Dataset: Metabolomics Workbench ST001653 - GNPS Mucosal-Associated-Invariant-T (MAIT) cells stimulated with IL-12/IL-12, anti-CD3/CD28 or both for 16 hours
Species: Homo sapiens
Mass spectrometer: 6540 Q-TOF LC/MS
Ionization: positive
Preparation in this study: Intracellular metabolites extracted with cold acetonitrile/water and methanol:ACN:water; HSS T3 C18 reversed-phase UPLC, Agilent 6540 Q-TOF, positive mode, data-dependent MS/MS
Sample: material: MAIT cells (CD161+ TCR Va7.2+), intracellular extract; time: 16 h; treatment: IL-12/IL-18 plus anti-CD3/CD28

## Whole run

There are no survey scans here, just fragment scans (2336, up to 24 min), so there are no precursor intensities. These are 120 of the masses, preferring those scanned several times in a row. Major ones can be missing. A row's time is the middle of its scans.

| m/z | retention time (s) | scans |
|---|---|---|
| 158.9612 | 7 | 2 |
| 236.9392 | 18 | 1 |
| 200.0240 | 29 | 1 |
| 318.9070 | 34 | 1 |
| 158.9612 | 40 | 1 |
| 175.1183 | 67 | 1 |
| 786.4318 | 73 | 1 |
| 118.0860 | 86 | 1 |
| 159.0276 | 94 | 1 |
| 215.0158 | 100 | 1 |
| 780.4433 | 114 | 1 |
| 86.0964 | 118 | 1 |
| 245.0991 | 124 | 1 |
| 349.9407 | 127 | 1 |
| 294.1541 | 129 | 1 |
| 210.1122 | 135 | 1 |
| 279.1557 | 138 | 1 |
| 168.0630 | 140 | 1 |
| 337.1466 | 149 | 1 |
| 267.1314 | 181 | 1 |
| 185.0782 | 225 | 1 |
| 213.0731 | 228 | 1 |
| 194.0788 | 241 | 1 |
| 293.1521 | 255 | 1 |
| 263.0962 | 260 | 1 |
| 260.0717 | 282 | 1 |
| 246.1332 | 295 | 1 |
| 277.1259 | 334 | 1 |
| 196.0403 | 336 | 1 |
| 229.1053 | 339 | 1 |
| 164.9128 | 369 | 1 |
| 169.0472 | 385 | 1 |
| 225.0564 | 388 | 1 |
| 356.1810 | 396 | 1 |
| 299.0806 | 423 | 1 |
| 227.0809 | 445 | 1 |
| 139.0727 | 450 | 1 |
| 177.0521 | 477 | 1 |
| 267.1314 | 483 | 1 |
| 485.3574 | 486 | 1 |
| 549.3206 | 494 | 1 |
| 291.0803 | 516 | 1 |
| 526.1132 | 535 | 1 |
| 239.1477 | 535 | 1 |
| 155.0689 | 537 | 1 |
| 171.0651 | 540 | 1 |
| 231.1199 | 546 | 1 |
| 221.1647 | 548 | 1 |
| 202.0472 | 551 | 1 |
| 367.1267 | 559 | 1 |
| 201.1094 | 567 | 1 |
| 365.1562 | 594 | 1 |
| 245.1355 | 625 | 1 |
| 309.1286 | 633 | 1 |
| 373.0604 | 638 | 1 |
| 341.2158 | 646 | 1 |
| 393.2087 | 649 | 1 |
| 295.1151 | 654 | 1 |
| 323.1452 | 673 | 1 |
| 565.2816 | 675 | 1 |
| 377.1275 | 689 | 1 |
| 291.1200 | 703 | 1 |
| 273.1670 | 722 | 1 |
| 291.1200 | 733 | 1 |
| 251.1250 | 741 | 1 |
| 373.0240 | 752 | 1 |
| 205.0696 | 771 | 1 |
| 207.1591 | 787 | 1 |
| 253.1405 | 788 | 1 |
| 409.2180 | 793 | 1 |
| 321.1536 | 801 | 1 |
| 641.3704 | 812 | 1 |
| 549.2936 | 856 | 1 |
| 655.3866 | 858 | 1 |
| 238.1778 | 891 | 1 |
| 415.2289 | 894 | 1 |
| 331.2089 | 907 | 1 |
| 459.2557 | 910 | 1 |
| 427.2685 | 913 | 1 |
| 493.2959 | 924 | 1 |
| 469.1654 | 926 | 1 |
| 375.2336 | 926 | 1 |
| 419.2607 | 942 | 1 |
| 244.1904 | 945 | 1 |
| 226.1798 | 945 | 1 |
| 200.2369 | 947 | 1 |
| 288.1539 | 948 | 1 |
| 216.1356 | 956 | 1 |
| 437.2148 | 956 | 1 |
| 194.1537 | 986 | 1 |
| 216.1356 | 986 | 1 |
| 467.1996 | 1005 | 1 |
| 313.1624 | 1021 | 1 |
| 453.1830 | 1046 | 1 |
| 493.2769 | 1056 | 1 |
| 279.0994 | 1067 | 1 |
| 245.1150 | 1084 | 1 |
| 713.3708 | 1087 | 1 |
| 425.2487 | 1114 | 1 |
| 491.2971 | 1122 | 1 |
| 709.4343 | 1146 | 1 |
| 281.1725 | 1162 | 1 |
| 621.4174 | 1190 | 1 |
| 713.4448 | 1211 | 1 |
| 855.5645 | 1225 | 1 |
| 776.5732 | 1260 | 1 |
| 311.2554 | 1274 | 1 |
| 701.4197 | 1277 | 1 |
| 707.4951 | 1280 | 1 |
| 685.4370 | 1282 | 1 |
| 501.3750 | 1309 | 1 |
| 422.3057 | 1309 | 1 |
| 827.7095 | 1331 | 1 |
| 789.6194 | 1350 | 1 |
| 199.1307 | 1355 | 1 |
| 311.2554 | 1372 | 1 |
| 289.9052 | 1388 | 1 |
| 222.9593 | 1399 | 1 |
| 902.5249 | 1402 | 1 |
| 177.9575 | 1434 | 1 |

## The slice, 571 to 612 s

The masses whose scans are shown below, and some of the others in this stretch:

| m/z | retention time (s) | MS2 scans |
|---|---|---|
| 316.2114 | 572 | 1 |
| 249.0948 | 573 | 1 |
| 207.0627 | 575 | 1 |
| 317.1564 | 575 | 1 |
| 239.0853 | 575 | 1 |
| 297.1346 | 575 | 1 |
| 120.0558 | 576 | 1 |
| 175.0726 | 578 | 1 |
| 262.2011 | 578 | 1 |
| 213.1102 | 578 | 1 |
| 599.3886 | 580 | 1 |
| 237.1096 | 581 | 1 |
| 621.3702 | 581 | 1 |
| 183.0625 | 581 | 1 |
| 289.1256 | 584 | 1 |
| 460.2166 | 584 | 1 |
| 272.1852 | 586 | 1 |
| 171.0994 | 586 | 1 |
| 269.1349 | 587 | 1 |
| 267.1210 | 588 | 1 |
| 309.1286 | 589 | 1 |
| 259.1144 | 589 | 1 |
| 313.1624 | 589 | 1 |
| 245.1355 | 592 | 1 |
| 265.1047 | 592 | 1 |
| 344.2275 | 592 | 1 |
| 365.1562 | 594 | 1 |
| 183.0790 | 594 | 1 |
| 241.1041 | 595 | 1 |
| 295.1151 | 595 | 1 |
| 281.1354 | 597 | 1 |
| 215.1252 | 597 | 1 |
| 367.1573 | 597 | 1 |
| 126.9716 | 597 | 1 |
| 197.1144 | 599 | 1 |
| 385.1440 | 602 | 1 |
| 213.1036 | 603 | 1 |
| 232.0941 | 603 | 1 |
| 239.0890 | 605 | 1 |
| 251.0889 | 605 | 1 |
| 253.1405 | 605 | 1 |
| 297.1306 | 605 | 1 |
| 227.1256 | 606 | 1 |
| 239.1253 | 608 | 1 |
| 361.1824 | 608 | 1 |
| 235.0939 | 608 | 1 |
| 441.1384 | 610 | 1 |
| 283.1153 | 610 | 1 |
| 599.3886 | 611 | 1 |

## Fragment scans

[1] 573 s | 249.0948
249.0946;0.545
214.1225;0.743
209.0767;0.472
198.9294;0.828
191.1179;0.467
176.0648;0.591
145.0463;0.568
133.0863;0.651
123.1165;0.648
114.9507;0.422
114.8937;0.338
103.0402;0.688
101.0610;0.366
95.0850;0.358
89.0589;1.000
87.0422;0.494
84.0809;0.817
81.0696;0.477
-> Neutral losses: C6H10O5 to 87.0422. Small ions: 133.0863 C6H13O3+, 123.1165 C9H15+, 95.0850 C7H11+, 89.0589 C4H9O2+, 84.0809 C5H10N+, 81.0696 C6H9+. Commonly read as 133.0863 (polyethylene glycol unit), 89.0589 (polyethylene glycol unit), 84.0809 (lysine or pipecolate immonium), though other structures fit.

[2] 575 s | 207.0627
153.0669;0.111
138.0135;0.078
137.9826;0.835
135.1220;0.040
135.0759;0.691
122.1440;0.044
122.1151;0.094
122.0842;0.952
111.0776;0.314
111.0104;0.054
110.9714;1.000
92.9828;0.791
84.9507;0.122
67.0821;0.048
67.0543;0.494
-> Tentative composition C9H12NaO4+. This scan alone may not settle the call. Some main peaks are unassigned, so the spectrum may be mixed.

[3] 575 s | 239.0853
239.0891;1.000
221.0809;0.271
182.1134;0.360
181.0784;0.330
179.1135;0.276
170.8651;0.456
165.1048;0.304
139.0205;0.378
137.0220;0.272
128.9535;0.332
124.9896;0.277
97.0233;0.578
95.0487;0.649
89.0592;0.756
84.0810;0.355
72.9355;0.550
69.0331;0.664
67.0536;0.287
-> Small ions: 84.0810 C5H10N+, 67.0536 C5H7+. Commonly read as 84.0810 (lysine or pipecolate immonium), though other structures fit. Candidate ion formulas, none certain: C11H15N2O2S+, score 0.17.

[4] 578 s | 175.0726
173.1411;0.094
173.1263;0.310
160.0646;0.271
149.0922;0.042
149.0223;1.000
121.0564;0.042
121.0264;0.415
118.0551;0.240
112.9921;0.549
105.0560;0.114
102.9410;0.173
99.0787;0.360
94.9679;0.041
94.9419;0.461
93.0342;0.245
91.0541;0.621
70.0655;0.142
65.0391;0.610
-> Small ions: 93.0342 C6H5O+, 91.0541 C7H7+, 70.0655 C4H8N+, 65.0391 C5H5+. Commonly read as 91.0541 (benzyl or tropylium), though other structures fit.

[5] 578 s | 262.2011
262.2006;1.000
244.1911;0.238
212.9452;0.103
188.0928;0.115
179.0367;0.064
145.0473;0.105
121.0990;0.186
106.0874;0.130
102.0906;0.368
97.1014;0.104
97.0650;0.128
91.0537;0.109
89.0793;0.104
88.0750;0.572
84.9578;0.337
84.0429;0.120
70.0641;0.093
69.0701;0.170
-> Ion C13H28NO4+, likely [M+H]+ of C13H27NO4; structure open. Confidence 0.78.
Peak assignments:
69.0701 = C5H9+ (C8H19NO4 lost)
70.0641 = C4H8N+ (C9H20O4 lost)
88.0750 = C4H10NO+ (C9H18O3 lost)
91.0537 = C7H7+
97.0650 = C6H9O+
97.1014 = C7H13+ (C6H15NO4 lost)
102.0906 = C5H12NO+ (C8H16O3 lost)
244.1911 = C13H26NO3+ (H2O lost)
262.2006 = C13H28NO4+ precursor

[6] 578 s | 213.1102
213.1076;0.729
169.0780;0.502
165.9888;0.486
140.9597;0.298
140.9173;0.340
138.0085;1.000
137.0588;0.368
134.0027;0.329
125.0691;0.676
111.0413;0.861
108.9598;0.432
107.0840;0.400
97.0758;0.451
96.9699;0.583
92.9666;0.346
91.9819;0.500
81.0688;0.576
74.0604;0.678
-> Neutral losses: C5H8O4 to 81.0688. Small ions: 97.0758 C5H9N2+, 74.0604 C3H8NO+.

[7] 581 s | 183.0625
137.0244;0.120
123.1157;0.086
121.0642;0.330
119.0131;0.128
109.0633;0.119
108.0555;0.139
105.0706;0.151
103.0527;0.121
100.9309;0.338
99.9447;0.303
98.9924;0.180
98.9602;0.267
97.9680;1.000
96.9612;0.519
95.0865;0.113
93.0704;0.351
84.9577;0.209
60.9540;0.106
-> Neutral losses: C2H2O3 to 109.0633.

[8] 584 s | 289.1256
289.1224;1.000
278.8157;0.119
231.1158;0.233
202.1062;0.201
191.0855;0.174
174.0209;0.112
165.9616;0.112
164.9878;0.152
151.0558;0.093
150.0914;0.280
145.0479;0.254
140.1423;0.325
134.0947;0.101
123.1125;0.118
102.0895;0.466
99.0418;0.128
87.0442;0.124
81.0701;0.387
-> Small ions: 150.0914 C9H12NO+, 87.0442 C4H7O2+, 81.0701 C6H9+.

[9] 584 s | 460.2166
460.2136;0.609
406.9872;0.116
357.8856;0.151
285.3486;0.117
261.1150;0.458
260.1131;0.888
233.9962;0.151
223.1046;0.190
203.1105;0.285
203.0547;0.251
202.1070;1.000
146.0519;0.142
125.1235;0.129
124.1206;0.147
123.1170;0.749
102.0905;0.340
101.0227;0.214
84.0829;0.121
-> Small ions: 123.1170 C9H15+, 101.0227 C4H5O3+.

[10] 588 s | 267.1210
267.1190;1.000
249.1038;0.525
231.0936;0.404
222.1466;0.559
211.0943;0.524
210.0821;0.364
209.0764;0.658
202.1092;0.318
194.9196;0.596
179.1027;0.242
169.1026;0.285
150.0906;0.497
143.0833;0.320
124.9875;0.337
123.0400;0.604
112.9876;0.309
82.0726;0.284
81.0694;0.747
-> Small ions: 81.0694 C6H9+.

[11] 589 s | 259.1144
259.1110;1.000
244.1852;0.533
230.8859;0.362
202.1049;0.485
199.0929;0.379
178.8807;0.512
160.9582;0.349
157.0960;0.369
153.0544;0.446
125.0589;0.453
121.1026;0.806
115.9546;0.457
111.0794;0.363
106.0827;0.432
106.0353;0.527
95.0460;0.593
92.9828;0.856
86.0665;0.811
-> Neutral losses: C2H4O2 to 199.0929.

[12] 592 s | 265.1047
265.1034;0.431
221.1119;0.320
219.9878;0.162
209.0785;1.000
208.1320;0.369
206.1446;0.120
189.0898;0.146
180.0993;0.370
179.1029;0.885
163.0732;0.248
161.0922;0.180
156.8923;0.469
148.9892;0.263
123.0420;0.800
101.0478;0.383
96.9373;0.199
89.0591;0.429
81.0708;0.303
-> Tentative composition C12H18NaO5+.

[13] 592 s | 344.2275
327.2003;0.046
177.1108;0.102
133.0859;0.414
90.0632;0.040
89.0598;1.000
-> Best structure, with high confidence: heptaethylene glycol, OCCOCCOCCOCCOCCOCCOCCO (C14H30O8, [M+NH4]+). Confidence 0.95. Likely class: Organooxygen compounds.
Peak assignments:
89.0598 = C4H9O2+
133.0859 = C6H13O3+
327.2003 = C14H31O8+ (NH3 lost)
Ranked candidates for C14H30O8 [M+NH4]+:
0.95 heptaethylene glycol, OCCOCCOCCOCCOCCOCCOCCO
0.05 none of these

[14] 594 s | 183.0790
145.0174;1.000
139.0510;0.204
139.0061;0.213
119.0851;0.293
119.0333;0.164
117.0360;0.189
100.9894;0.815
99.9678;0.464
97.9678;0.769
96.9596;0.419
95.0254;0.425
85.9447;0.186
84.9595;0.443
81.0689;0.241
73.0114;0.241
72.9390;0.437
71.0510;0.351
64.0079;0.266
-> Tentative composition C6H16O4P+. This scan alone may not settle the call. Some main peaks are unassigned, so the spectrum may be mixed.

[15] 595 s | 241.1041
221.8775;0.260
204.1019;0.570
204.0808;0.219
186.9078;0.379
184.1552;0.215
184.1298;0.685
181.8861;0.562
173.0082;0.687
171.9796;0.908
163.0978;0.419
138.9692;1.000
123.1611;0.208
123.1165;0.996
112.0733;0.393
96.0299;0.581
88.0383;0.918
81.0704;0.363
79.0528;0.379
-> Small ions: 81.0704 C6H9+.

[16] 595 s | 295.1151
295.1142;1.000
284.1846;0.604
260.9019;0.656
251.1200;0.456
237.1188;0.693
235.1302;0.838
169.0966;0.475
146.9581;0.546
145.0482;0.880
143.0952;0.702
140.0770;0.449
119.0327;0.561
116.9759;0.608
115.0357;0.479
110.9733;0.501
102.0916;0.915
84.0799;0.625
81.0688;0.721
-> Small ions: 102.0916 C5H12NO+, 84.0799 C5H10N+. Commonly read as 84.0799 (lysine or pipecolate immonium), though other structures fit.

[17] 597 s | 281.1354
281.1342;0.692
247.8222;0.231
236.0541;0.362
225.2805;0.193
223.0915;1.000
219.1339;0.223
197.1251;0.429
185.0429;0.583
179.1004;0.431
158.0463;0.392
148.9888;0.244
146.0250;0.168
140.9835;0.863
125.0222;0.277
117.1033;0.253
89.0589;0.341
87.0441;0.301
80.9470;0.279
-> Small ions: 89.0589 C4H9O2+, 87.0441 C4H7O2+. Commonly read as 89.0589 (polyethylene glycol unit), though other structures fit.

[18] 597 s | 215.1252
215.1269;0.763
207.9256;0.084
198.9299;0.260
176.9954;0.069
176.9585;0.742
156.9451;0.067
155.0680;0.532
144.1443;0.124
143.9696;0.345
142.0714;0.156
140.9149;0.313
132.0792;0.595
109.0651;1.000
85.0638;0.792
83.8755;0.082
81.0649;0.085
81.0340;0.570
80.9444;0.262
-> Unassigned.

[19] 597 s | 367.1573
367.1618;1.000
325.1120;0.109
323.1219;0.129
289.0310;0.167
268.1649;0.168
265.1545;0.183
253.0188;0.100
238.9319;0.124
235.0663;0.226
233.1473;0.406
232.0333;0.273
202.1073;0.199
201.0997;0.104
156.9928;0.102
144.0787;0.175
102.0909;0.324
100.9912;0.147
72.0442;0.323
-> Neutral losses: C3H6 to 325.1120. Small ions: 72.0442 C3H6NO+.

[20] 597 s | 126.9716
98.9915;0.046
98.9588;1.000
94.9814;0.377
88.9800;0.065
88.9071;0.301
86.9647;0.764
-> Reads as inorganic or metal-containing ion. Confidence 0.65.

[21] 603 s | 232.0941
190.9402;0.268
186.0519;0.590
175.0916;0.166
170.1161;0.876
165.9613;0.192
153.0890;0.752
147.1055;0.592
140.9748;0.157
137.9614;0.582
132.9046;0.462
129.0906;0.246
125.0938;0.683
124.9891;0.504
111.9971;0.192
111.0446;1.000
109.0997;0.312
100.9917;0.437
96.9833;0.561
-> Tentative composition C11H15NNaO3+. Some main peaks are unassigned, so the spectrum may be mixed.

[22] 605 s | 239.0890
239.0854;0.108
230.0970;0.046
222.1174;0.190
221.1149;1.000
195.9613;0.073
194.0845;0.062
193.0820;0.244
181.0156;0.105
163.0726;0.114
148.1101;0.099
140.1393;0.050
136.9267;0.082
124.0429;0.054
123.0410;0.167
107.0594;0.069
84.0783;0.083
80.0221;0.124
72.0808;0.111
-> Small ions: 107.0594 C6H7N2+, 72.0808 C4H10N+.

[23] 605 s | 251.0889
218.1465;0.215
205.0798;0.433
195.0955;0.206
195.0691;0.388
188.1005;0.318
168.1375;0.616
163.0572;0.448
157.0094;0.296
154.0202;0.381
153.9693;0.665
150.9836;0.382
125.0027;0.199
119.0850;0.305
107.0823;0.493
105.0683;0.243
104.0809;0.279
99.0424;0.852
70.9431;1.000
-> Small ions: 119.0850 C9H11+, 104.0809 C3H10N3O+.

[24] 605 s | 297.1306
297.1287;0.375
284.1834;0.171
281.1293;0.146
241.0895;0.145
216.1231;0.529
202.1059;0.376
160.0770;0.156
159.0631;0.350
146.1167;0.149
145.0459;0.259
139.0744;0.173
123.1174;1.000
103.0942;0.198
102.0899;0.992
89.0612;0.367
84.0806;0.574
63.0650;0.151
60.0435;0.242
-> Small ions: 123.1174 C9H15+, 84.0806 C5H10N+, 60.0435 C2H6NO+. Commonly read as 84.0806 (lysine or pipecolate immonium), though other structures fit.

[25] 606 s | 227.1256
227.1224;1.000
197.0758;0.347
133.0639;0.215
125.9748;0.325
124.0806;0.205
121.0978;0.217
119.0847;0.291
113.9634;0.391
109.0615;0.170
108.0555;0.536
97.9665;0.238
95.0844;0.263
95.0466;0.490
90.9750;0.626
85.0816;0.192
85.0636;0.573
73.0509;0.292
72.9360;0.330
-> Neutral losses: C5H8O4 to 95.0844. Small ions: 119.0847 C9H11+, 108.0555 C5H6N3+.

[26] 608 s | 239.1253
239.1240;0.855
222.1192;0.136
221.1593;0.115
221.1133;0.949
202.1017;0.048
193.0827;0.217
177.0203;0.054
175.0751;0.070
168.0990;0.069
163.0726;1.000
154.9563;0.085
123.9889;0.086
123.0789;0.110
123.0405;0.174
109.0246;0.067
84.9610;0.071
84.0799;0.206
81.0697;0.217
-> Neutral losses: C2H6O to 193.0827. Small ions: 84.0799 C5H10N+, 81.0697 C6H9+. Commonly read as 84.0799 (lysine or pipecolate immonium), though other structures fit.

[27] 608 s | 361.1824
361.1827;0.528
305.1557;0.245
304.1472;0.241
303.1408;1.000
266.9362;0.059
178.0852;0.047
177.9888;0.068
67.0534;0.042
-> Tentative composition C15H30NaO8+. Confidence 0.56.
Peak assignments:
67.0534 = C5H7+
303.1408 = C12H24NaO7+ (C3H6O lost)
305.1557 = C12H26NaO7+ (C3H4O lost)
361.1827 = C15H30NaO8+ precursor

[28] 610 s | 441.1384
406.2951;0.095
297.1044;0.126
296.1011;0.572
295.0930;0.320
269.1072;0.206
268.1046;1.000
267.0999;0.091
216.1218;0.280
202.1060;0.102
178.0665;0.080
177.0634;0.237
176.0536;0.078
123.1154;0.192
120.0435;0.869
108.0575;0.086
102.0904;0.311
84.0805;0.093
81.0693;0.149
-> Small ions: 84.0805 C5H10N+, 81.0693 C6H9+.

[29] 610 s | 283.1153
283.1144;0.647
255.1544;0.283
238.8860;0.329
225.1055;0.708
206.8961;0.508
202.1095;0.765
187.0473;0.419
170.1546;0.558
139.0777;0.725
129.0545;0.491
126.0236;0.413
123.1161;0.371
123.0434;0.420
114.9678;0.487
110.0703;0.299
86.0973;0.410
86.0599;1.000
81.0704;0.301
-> Small ions: 123.1161 C9H15+, 110.0703 C5H8N3+, 86.0599 C4H8NO+, 81.0704 C6H9+. Commonly read as 110.0703 (histidine immonium), though other structures fit.

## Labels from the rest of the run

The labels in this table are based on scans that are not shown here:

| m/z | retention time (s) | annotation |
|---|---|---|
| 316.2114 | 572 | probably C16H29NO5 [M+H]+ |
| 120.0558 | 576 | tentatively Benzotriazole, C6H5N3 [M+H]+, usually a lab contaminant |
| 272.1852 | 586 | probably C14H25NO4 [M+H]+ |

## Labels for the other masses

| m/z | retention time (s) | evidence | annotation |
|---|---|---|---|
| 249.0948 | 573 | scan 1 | unassigned |
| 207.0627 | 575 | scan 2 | tentatively C9H12NaO4+ (the spectrum may be mixed) |
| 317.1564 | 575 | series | likely a PEG-type polymer or detergent, in a series 44.026 Da apart in neutral mass |
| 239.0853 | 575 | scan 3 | unassigned |
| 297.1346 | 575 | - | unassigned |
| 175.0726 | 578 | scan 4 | unassigned |
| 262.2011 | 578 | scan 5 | probably C13H27NO4 [M+H]+ |
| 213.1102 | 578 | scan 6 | unassigned |
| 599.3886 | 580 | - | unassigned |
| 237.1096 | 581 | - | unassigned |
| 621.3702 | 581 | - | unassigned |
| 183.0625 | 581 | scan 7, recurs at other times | unassigned (perhaps background, or a peak's tail) |
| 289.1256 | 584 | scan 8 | unassigned |
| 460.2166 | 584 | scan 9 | unassigned |
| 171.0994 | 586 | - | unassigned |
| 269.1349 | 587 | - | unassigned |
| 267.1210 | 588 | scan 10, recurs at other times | unassigned (perhaps background, or a peak's tail) |
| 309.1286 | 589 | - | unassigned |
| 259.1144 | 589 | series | likely a PEG-type polymer or detergent, in a series 44.026 Da apart in neutral mass |
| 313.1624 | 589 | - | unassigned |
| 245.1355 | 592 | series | likely a PEG-type polymer or detergent, in a series 44.026 Da apart in neutral mass |
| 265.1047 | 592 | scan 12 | tentatively C12H18NaO5+ |
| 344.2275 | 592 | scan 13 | heptaethylene glycol, C14H30O8 [M+NH4]+, usually a lab contaminant |
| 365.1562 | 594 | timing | probably [M+K]+ of the molecule that gives 344.2275 (heptaethylene glycol), usually a lab contaminant |
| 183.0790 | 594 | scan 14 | tentatively C6H16O4P+ (the spectrum may be mixed) |
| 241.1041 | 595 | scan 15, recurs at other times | unassigned (perhaps background, or a peak's tail) |
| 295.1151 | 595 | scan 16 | unassigned |
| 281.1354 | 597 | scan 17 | unassigned |
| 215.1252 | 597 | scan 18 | unassigned |
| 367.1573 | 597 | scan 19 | unassigned |
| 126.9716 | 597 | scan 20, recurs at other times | probably an inorganic or metal-containing ion (perhaps background, or a peak's tail) |
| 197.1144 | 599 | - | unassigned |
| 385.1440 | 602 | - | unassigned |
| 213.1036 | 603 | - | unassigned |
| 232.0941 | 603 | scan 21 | tentatively C11H15NNaO3+ (the spectrum may be mixed) |
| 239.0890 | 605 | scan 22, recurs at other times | unassigned (perhaps background, or a peak's tail) |
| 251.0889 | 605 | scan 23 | unassigned |
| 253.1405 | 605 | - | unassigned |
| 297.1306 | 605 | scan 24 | unassigned |
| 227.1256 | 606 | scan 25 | unassigned |
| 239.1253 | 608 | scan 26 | unassigned |
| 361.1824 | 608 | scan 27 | tentatively C15H30NaO8+, in a PEG-type series, so probably a contaminant |
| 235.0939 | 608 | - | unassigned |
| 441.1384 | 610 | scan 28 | unassigned |
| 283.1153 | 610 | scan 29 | unassigned |
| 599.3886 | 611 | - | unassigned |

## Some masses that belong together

- At 592 s, 2 masses probably come from one molecule, heptaethylene glycol (C14H30O8), usually a lab contaminant: 344.2275 [M+NH4]+ and 365.1562 [M+K]+.